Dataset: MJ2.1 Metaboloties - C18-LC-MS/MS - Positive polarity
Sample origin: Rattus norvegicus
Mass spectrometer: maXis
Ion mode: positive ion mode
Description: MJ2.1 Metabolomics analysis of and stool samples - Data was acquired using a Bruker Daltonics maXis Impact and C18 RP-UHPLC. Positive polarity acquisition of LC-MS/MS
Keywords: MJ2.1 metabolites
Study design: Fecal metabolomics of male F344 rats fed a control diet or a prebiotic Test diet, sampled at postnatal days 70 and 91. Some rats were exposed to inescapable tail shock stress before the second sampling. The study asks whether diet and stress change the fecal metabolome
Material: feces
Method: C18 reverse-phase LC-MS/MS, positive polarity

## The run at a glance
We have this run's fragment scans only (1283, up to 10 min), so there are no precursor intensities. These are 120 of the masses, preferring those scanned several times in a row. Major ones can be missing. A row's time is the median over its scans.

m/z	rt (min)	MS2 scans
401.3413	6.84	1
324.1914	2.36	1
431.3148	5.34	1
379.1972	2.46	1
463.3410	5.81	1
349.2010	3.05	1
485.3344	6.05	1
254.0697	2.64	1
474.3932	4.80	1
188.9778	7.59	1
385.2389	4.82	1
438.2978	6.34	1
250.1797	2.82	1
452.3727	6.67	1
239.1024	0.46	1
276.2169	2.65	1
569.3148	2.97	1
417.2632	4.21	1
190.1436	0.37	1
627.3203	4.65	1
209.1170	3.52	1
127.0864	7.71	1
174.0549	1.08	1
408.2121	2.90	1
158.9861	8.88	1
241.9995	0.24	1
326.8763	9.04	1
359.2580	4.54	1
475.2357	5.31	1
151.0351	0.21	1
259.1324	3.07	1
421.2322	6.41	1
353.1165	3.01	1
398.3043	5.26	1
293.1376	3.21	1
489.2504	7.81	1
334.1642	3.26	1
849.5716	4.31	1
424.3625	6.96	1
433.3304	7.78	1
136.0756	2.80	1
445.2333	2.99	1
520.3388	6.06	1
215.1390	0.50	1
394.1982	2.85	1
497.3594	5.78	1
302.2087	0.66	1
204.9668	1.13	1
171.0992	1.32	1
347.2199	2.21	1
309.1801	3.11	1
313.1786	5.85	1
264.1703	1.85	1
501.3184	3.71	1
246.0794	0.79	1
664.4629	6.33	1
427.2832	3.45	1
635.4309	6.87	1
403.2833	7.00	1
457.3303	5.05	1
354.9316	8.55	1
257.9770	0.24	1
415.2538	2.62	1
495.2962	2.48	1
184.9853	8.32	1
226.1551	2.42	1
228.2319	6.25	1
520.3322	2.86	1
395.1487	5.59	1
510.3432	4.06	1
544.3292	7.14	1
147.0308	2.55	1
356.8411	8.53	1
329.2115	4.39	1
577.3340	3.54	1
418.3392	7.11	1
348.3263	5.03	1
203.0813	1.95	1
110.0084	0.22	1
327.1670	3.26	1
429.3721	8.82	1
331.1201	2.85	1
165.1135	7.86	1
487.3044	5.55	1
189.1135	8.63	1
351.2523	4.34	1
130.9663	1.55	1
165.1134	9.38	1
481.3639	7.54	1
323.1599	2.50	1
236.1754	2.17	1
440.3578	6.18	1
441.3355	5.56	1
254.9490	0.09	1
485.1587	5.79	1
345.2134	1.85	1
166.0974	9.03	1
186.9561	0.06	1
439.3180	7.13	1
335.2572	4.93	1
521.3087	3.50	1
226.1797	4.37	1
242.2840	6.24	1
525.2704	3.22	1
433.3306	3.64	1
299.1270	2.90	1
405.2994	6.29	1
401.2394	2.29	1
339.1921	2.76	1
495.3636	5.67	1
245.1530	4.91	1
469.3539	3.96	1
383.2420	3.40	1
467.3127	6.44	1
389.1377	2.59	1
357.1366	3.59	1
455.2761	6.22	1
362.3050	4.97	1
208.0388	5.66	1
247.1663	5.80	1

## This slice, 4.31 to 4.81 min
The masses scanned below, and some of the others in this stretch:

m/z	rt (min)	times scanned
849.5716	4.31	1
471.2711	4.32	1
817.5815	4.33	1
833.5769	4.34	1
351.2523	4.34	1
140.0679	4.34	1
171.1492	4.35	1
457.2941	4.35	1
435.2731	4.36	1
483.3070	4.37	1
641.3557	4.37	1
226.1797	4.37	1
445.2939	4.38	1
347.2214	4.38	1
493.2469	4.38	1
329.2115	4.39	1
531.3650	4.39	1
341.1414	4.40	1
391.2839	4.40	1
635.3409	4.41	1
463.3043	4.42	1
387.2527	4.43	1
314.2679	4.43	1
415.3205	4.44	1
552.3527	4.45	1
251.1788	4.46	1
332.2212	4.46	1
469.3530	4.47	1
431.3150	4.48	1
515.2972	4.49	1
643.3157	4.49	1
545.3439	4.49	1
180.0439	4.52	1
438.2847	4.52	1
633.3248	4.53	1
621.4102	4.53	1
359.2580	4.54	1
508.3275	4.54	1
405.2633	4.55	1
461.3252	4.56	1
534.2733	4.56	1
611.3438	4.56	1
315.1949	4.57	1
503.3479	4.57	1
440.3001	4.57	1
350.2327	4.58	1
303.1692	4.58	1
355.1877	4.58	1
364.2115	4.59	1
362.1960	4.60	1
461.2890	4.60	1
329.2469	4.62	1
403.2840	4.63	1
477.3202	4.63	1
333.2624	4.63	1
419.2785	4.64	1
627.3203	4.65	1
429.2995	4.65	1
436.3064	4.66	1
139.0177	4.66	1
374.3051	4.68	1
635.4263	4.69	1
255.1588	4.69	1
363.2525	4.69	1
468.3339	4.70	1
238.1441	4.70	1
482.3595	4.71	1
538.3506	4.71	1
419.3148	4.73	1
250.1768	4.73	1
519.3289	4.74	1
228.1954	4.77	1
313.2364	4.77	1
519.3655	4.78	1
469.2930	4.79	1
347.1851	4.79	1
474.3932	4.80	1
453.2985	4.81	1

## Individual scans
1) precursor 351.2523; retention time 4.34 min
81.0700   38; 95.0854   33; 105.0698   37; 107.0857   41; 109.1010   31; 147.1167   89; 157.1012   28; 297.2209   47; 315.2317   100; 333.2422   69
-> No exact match. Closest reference: pregnenolone, CC(=O)C1CCC2C3CC=C4CC(O)CCC4(C)C3CCC12C ([M+H]+ 317.2475), shifted by +34.0055 (+H2O2). That gives C21H34O4 ([M+H]+). The scaffold is a hypothesis.
Peak assignments: 81.0700 = C6H9+ | 95.0854 = C7H11+ | 105.0698 = C8H9+ | 107.0857 = C8H11+ | 109.1010 = C8H13+ | 147.1167 = C11H15+ | 157.1012 = C12H13+ | 315.2317 = C21H31O2+ (loss of 2 H2O) | 333.2422 = C21H33O3+ (loss of H2O)

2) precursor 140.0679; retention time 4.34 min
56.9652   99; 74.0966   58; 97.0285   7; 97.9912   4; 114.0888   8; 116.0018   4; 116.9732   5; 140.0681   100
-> No confident match or formula.

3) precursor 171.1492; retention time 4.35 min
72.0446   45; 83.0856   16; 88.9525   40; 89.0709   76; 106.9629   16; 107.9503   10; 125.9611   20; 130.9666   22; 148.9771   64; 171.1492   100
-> Composition C9H19N2O+; not identified further.

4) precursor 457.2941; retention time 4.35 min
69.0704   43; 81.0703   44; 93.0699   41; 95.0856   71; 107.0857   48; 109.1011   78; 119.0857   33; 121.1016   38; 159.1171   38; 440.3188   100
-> Best ion formula, uncertain: C28H41O5+. Confidence 0.62.
Peak assignments: 69.0704 = C5H9+ | 81.0703 = C6H9+ | 93.0699 = C7H9+ | 95.0856 = C7H11+ | 107.0857 = C8H11+ | 109.1011 = C8H13+ | 119.0857 = C9H11+ | 121.1016 = C9H13+ | 159.1171 = C12H15+

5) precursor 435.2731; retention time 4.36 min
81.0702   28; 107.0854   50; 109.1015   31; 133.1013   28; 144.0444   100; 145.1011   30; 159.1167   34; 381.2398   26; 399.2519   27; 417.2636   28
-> Composition C25H39O6+; not identified further. This scan alone may not settle the call. Confidence 0.96.
Peak assignments: 81.0702 = C6H9+ | 107.0854 = C8H11+ | 109.1015 = C8H13+ | 133.1013 = C10H13+ | 145.1011 = C11H13+ | 159.1167 = C12H15+ | 399.2519 = C25H35O4+ (loss of 2 H2O) | 417.2636 = C25H37O5+ (loss of H2O)

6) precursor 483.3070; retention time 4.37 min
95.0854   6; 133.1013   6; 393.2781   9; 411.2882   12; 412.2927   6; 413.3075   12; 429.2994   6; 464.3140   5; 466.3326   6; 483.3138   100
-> Low-mass fragments fit 133.1013 C10H13+, 95.0854 C7H11+.

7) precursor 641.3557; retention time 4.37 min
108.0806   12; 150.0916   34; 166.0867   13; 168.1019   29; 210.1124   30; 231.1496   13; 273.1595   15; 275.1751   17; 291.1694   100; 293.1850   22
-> Low-mass fragments fit 166.0867 C9H12NO2+, 150.0916 C9H12NO+, 108.0806 C7H10N+.

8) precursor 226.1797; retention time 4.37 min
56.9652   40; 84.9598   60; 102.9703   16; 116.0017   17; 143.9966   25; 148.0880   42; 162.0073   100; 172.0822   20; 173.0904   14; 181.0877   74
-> Best ion formula, uncertain: C13H24NO2+. This scan alone may not settle the call. Much of the strong signal is not assigned to this ion.

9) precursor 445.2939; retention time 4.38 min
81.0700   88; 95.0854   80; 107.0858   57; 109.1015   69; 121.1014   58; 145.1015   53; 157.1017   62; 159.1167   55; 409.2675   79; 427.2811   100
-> Composition C27H41O5+; not identified further. Confidence 0.99.
Peak assignments: 81.0700 = C6H9+ | 95.0854 = C7H11+ | 107.0858 = C8H11+ | 109.1015 = C8H13+ | 121.1014 = C9H13+ | 145.1015 = C11H13+ | 157.1017 = C12H13+ | 159.1167 = C12H15+

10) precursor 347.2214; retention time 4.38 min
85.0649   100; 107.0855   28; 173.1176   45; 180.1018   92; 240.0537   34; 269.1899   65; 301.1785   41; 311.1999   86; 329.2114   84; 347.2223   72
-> Composition C21H31O4+; not identified further. Confidence 1.00.
Peak assignments: 85.0649 = C5H9O+ | 107.0855 = C8H11+ | 173.1176 = C9H17O3+ | 269.1899 = C19H25O+ (loss of C2H6O3) | 301.1785 = C19H25O3+ (loss of C2H6O) | 311.1999 = C21H27O2+ (loss of 2 H2O) | 329.2114 = C21H29O3+ (loss of H2O) | 347.2223 = precursor
Ranked candidates: Tetrahydrocortisone, CC12CCC(O)CC1CCC1C2C(=O)CC2(C)C1CCC2(O)C(=O)CO as [M+H-H2O]+: 0.28 | CC(=O)C1CCC2C3=CC(=O)C4CC(O)C(O)CC4(C)C3CCC12C as [M+H]+: 0.21 | 21-hydroxy-5beta-pregnane-3,11,20-trione, CC12CC(=O)C3C(CCC4CC(=O)CCC43C)C1CCC2C(=O)CO as [M+H]+: 0.07 | CC(=O)C1CCC2C3CC(O)C4=CC(=O)CC(O)C4(C)C3CCC12C as [M+H]+: 0.04 | CC(=O)C1CCC2C3CCC45OC4OC(=O)CCC5(C)C3CCC12C as [M+H]+: 0.03 | other: 0.37

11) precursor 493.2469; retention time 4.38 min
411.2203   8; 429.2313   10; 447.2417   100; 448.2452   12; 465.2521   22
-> Mass differences fit CO to 465.2521, CH2O2 to 447.2417.

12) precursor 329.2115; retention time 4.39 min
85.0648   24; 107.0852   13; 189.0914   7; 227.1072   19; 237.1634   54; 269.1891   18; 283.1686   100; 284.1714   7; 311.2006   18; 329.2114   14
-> Composition C21H29O3+; not identified further. Confidence 0.99.
Peak assignments: 85.0648 = C5H9O+ | 107.0852 = C8H11+ | 189.0914 = C12H13O2+ | 227.1072 = C15H15O2+ | 237.1634 = C18H21+ (loss of C3H8O3) | 269.1891 = C19H25O+ (loss of C2H4O2) | 283.1686 = C19H23O2+ (loss of C2H6O) | 311.2006 = C21H27O2+ (loss of H2O) | 329.2114 = precursor

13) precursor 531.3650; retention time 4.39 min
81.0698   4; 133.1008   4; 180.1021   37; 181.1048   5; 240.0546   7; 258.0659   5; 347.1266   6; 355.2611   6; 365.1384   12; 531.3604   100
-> Low-mass fragments fit 133.1008 C10H13+, 81.0698 C6H9+.

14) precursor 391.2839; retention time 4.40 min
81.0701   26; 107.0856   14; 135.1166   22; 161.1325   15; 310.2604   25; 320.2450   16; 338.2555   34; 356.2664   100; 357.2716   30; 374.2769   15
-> Best ion formula, uncertain: C24H39O4+. Much of the strong signal is not assigned to this ion.

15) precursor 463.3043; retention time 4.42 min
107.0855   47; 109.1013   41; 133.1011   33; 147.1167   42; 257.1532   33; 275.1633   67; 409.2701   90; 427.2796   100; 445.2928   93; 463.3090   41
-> Composition C27H43O6+; not identified further. Confidence 0.93.
Peak assignments: 107.0855 = C8H11+ | 109.1013 = C8H13+ | 133.1011 = C10H13+ | 147.1167 = C11H15+ | 257.1532 = C17H21O2+ | 275.1633 = C17H23O3+ | 445.2928 = C27H41O5+ (loss of H2O) | 463.3090 = precursor

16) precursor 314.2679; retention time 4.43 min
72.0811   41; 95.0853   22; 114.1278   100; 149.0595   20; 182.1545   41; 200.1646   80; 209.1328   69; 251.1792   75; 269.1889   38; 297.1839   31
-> Composition C18H36NO3+; not identified further. This scan alone may not settle the call. Confidence 0.92.
Peak assignments: 72.0811 = C4H10N+ | 95.0853 = C7H11+ | 114.1278 = C7H16N+ | 182.1545 = C11H20NO+ | 200.1646 = C11H22NO2+

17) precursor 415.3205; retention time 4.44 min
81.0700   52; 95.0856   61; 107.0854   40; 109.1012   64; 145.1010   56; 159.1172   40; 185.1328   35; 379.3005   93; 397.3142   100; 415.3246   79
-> Mass differences fit 2 H2O to 379.3005. Low-mass fragments fit 159.1172 C12H15+, 145.1010 C11H13+, 109.1012 C8H13+, 107.0854 C8H11+, 95.0856 C7H11+, 81.0700 C6H9+.

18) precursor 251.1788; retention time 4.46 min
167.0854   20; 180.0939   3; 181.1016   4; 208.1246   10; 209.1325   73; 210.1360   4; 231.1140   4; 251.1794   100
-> Composition C19H23+; not identified further. Confidence 1.00.
Peak assignments: 167.0854 = C13H11+ (loss of C6H12) | 181.1016 = C14H13+ (loss of C5H10) | 208.1246 = C16H16+• | 209.1325 = C16H17+ (loss of C3H6) | 251.1794 = precursor

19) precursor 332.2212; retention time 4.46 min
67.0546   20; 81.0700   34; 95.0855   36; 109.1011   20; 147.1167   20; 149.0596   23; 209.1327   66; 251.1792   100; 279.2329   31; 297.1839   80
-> Best ion formula, uncertain: C20H30NO3+. Confidence 0.53.
Peak assignments: 67.0546 = C5H7+ | 81.0700 = C6H9+ | 95.0855 = C7H11+ | 109.1011 = C8H13+ | 147.1167 = C11H15+ | 149.0596 = C9H9O2+ | 251.1792 = C19H23+ | 297.1839 = C20H25O2+ (loss of H2O + NH3)

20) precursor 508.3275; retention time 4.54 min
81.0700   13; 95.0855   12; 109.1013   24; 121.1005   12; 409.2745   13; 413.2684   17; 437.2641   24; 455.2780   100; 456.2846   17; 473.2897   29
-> Best ion formula, uncertain: C28H46NO7+. Confidence 0.70.
Peak assignments: 81.0700 = C6H9+ | 95.0855 = C7H11+ | 109.1013 = C8H13+ | 121.1005 = C9H13+ | 409.2745 = C27H37O3+ | 413.2684 = C26H37O4+ | 455.2780 = C28H39O5+ (loss of 2 H2O + NH3) | 473.2897 = C28H41O6+ (loss of H2O + NH3)

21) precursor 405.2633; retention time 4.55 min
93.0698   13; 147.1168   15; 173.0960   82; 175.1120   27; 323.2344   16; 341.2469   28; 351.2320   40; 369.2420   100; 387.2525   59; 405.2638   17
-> Level 3: related to the [M+H-H2O]+ ion of Muricholic acid, CC(CCC(=O)O)C1CCC2C3C(O)C(O)C4CC(O)CCC4(C)C3CCC12C, with +O -H2 (+13.9793 Da). That gives C24H37O5+. The scaffold is a hypothesis.
Peak assignments: 147.1168 = C11H15+ | 173.0960 = C12H13O+ | 175.1120 = C12H15O+ | 351.2320 = C24H31O2+ (loss of 3 H2O) | 369.2420 = C24H33O3+ (loss of 2 H2O) | 387.2525 = C24H35O4+ (loss of H2O) | 405.2638 = precursor

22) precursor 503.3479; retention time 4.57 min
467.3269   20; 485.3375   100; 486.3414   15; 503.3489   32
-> Formula only (level 4): C29H46N2O5, [M+H]+.
Peak assignments: 467.3269 = C29H43N2O3+ (loss of 2 H2O) | 485.3375 = C29H45N2O4+ (loss of H2O) | 503.3489 = precursor

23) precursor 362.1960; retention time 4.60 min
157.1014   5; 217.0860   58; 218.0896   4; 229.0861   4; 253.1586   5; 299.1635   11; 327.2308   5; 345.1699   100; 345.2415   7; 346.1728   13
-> Likely formula C20H24O5 ([M+NH4]+, ion C20H28NO5+). Confidence 0.99.
Peak assignments: 157.1014 = C12H13+ | 217.0860 = C13H13O3+ | 229.0861 = C14H13O3+ | 253.1586 = C18H21O+ | 299.1635 = C19H23O3+ (loss of CH5NO2) | 345.1699 = C20H25O5+ (loss of NH3)

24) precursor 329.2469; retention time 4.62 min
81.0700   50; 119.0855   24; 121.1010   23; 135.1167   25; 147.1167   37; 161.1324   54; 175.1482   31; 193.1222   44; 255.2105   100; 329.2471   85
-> Composition C22H33O2+; not identified further. Confidence 1.00. Class: Steroids and steroid derivatives.
Peak assignments: 81.0700 = C6H9+ | 119.0855 = C9H11+ | 121.1010 = C9H13+ | 135.1167 = C10H15+ | 147.1167 = C11H15+ | 161.1324 = C12H17+ | 175.1482 = C13H19+ | 193.1222 = C12H17O2+ | 255.2105 = C19H27+ (loss of C3H6O2) | 329.2471 = precursor

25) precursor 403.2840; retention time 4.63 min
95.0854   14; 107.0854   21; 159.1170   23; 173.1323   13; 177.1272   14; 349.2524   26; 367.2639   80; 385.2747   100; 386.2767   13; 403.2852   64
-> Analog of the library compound (CC(CCC(=O)O)C1CCC2C3C(=O)CC4CC(=O)CCC4(C)C3CCC12C); mass difference +14.0157, +CH2. That gives C25H38O4 ([M+H]+). The link is tentative.
Peak assignments: 95.0854 = C7H11+ | 107.0854 = C8H11+ | 159.1170 = C12H15+ | 173.1323 = C13H17+ | 177.1272 = C12H17O+ | 349.2524 = C25H33O+ (loss of 3 H2O) | 367.2639 = C25H35O2+ (loss of 2 H2O) | 385.2747 = C25H37O3+ (loss of H2O) | 403.2852 = precursor

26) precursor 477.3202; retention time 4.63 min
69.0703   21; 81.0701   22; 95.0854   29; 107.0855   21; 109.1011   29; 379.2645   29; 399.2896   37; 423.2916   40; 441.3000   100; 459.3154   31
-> Composition C28H45O6+; not identified further. Confidence 0.99.
Peak assignments: 69.0703 = C5H9+ | 81.0701 = C6H9+ | 95.0854 = C7H11+ | 107.0855 = C8H11+ | 109.1011 = C8H13+ | 379.2645 = C26H35O2+ | 399.2896 = C26H39O3+ (loss of C2H6O3) | 441.3000 = C28H41O4+ (loss of 2 H2O)

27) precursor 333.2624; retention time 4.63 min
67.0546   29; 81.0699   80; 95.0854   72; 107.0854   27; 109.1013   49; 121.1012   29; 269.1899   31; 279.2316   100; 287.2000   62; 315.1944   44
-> Likely formula C18H36O5 ([M+H]+, ion C18H37O5+). Confidence 0.91. Class: Fatty Acyls.
Peak assignments: 67.0546 = C5H7+ | 81.0699 = C6H9+ | 95.0854 = C7H11+ | 107.0854 = C8H11+ | 109.1013 = C8H13+ | 121.1012 = C9H13+ | 279.2316 = C18H31O2+ (loss of 3 H2O)

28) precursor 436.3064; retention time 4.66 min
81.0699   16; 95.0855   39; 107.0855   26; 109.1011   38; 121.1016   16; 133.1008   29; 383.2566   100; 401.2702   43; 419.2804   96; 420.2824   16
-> Level 3: related to the [M+NH4]+ ion of Digitoxigenin, CC12CCC(O)CC1CCC1C2CCC2(C)C(C3=CC(=O)OC3)CCC12O, with +C2H4O (+44.0262 Da). So [M+NH4]+ of C25H38O5. The link is tentative.
Peak assignments: 81.0699 = C6H9+ | 95.0855 = C7H11+ | 107.0855 = C8H11+ | 109.1011 = C8H13+ | 121.1016 = C9H13+ | 133.1008 = C10H13+ | 383.2566 = C25H35O3+ (loss of 2 H2O + NH3) | 401.2702 = C25H37O4+ (loss of H2O + NH3) | 419.2804 = C25H39O5+ (loss of NH3)

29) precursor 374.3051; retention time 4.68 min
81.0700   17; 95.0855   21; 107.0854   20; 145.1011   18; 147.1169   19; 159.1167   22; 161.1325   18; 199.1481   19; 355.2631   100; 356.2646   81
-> Likely formula C24H41NO3 ([M+H-H2O]+, ion C24H40NO2+). This scan alone may not settle the call. Confidence 0.70.
Peak assignments: 81.0700 = C6H9+ | 95.0855 = C7H11+ | 107.0854 = C8H11+ | 145.1011 = C11H13+ | 147.1169 = C11H15+ | 159.1167 = C12H15+ | 161.1325 = C12H17+ | 199.1481 = C15H19+
Ranked candidates: CC(CCC(N)=O)C1CCC2C3CC=C4CC(O)CCC4(C)C3CCC12C as [M+H]+: 0.18 | CC(CCC(N)=O)C1CCC2C3CC(O)C4CC(O)CCC4(C)C3CCC12C as [M+H-H2O]+ (in silico): 0.10 | other: 0.72

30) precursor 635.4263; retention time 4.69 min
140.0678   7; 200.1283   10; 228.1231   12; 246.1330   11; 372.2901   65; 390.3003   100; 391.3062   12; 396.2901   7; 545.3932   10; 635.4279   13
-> Ion C35H59N2O8+; neutral C35H58N2O8, RDBE 8; structure open.
Peak assignments: 200.1283 = C10H18NO3+ | 228.1231 = C11H18NO4+ | 246.1330 = C11H20NO5+ | 372.2901 = C24H38NO2+ | 390.3003 = C24H40NO3+ | 396.2901 = C26H38NO2+ | 545.3932 = C32H53N2O5+ (loss of C3H6O3) | 635.4279 = precursor

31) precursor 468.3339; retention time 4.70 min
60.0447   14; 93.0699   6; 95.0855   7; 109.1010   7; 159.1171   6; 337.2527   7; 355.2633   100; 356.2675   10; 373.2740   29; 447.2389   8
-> Composition C26H46NO6+; not identified further. Confidence 0.91. Class: Steroids and steroid derivatives.
Peak assignments: 93.0699 = C7H9+ | 95.0855 = C7H11+ | 109.1010 = C8H13+ | 159.1171 = C12H15+ | 337.2527 = C24H33O+ | 355.2633 = C24H35O2+ | 373.2740 = C24H37O3+

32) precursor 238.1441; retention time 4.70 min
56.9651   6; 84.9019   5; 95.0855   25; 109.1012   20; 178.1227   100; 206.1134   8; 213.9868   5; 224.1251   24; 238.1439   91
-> Mass differences fit C2H4O2 to 178.1227, C5H7NO3 to 109.1012. Low-mass fragments fit 109.1012 C8H13+, 95.0855 C7H11+. Formula candidates: C13H20NO3+ 0.27.

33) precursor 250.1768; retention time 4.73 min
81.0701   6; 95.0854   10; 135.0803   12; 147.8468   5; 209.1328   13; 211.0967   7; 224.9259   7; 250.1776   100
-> Composition C13H25NNaO2+; not identified further. This ion alone may not settle the call.

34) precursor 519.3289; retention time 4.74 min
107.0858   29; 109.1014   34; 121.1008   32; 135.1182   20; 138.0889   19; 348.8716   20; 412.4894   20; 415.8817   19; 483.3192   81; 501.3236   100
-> Best ion formula, uncertain: C28H48NaO7+.

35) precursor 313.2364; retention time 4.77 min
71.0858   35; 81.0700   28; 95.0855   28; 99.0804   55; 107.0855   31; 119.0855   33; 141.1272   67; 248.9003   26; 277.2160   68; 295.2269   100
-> Best ion formula, uncertain: C18H33O4+. Confidence 0.72.
Peak assignments: 71.0858 = C5H11+ | 81.0700 = C6H9+ | 95.0855 = C7H11+ | 99.0804 = C6H11O+ | 107.0855 = C8H11+ | 119.0855 = C9H11+ | 141.1272 = C9H17O+ | 277.2160 = C18H29O2+ (loss of 2 H2O) | 295.2269 = C18H31O3+ (loss of H2O)
Ranked candidates for C18H32O4 [M+H]+: CCCCCC(=O)CCCC(=O)CCCCCCCC(=O)O (in silico): 0.09 | other: 0.91

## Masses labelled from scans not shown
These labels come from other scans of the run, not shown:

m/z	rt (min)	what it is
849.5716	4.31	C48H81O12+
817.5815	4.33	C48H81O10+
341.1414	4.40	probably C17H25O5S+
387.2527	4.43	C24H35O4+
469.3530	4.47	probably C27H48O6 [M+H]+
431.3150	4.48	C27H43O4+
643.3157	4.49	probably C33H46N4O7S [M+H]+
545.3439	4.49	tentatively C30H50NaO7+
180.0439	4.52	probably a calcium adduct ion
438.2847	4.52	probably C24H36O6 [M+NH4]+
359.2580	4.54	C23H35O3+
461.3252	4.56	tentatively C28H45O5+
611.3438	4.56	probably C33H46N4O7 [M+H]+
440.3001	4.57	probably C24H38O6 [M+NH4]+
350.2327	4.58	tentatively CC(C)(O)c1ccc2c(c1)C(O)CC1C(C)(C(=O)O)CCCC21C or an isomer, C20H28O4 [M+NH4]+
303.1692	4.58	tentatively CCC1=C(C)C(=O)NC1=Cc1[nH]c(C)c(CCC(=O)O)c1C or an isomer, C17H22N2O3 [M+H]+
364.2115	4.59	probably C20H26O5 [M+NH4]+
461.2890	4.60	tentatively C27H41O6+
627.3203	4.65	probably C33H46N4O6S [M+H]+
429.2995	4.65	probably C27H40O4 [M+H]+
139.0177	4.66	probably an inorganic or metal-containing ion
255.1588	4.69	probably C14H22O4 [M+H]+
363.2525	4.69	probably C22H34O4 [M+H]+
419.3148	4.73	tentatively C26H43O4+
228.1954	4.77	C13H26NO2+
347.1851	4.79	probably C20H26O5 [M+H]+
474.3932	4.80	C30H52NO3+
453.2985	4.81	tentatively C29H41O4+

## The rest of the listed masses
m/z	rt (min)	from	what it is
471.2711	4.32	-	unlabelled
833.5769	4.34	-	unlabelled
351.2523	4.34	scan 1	probably C21H34O4 [M+H]+
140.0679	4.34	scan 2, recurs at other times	unlabelled (perhaps background, or a peak's tail)
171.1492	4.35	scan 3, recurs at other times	probably C9H19N2O+ (perhaps background, or a peak's tail)
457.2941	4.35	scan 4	tentatively C28H41O5+
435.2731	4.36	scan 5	probably C25H39O6+
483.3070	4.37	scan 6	unlabelled
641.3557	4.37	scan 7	unlabelled
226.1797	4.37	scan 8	tentatively C13H24NO2+ (the spectrum may be mixed)
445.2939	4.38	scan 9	C27H41O5+
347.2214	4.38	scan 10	C21H31O4+
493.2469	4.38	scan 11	unlabelled
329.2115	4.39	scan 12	C21H29O3+
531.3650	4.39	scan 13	unlabelled
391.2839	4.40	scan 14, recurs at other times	tentatively C24H39O4+ (the spectrum may be mixed) (perhaps background, or a peak's tail)
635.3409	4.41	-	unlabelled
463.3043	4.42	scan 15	C27H43O6+
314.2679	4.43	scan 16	probably C18H36NO3+
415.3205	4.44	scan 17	unlabelled
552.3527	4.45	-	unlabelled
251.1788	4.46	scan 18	C19H23+
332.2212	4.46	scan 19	tentatively C20H30NO3+
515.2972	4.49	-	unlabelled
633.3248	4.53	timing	probably [M+Na]+ of the molecule that gives 611.3438 (C33H46N4O7)
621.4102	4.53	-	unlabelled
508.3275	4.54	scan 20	tentatively C28H46NO7+
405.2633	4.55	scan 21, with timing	probably [M+H-H2O]+ of the molecule that gives 440.3001 (C24H38O6)
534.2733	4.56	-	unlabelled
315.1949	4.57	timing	probably [M+H-H2O]+ of the molecule that gives 350.2327 (C20H28O4)
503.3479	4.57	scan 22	probably C29H46N2O5 [M+H]+
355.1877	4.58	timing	probably [M+Na]+ of the molecule that gives 350.2327 (C20H28O4)
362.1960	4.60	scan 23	probably C20H24O5 [M+NH4]+
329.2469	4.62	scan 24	C22H33O2+
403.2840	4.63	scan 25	probably C25H38O4 [M+H]+
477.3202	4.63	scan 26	C28H45O6+
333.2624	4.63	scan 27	probably C18H36O5 [M+H]+
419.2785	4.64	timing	probably [M+H]+ of the molecule that gives 436.3064 (C25H38O5)
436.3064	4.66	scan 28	probably C25H38O5 [M+NH4]+
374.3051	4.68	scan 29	probably C24H41NO3 [M+H-H2O]+
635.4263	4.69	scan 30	C35H59N2O8+
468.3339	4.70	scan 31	C26H46NO6+
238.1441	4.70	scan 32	unlabelled
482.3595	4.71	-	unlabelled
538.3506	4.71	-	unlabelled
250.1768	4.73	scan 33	probably C13H25NNaO2+
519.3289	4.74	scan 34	tentatively C28H48NaO7+
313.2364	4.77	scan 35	tentatively C18H33O4+
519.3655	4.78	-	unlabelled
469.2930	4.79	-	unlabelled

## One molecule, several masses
- At 4.56 min, 2 masses probably come from one molecule, C33H46N4O7: 611.3438 [M+H]+ and 633.3248 [M+Na]+.
- At 4.57 min, 2 masses probably come from one molecule, C24H38O6: 440.3001 [M+NH4]+ and 405.2633 [M+H-H2O]+.
- At 4.58 min, 3 masses probably come from one molecule, tentatively CC(C)(O)c1ccc2c(c1)C(O)CC1C(C)(C(=O)O)CCCC21C or an isomer (C20H28O4): 350.2327 [M+NH4]+, 355.1877 [M+Na]+ and 315.1949 [M+H-H2O]+.
- At 4.66 min, 2 masses probably come from one molecule, C25H38O5: 436.3064 [M+NH4]+ and 419.2785 [M+H]+.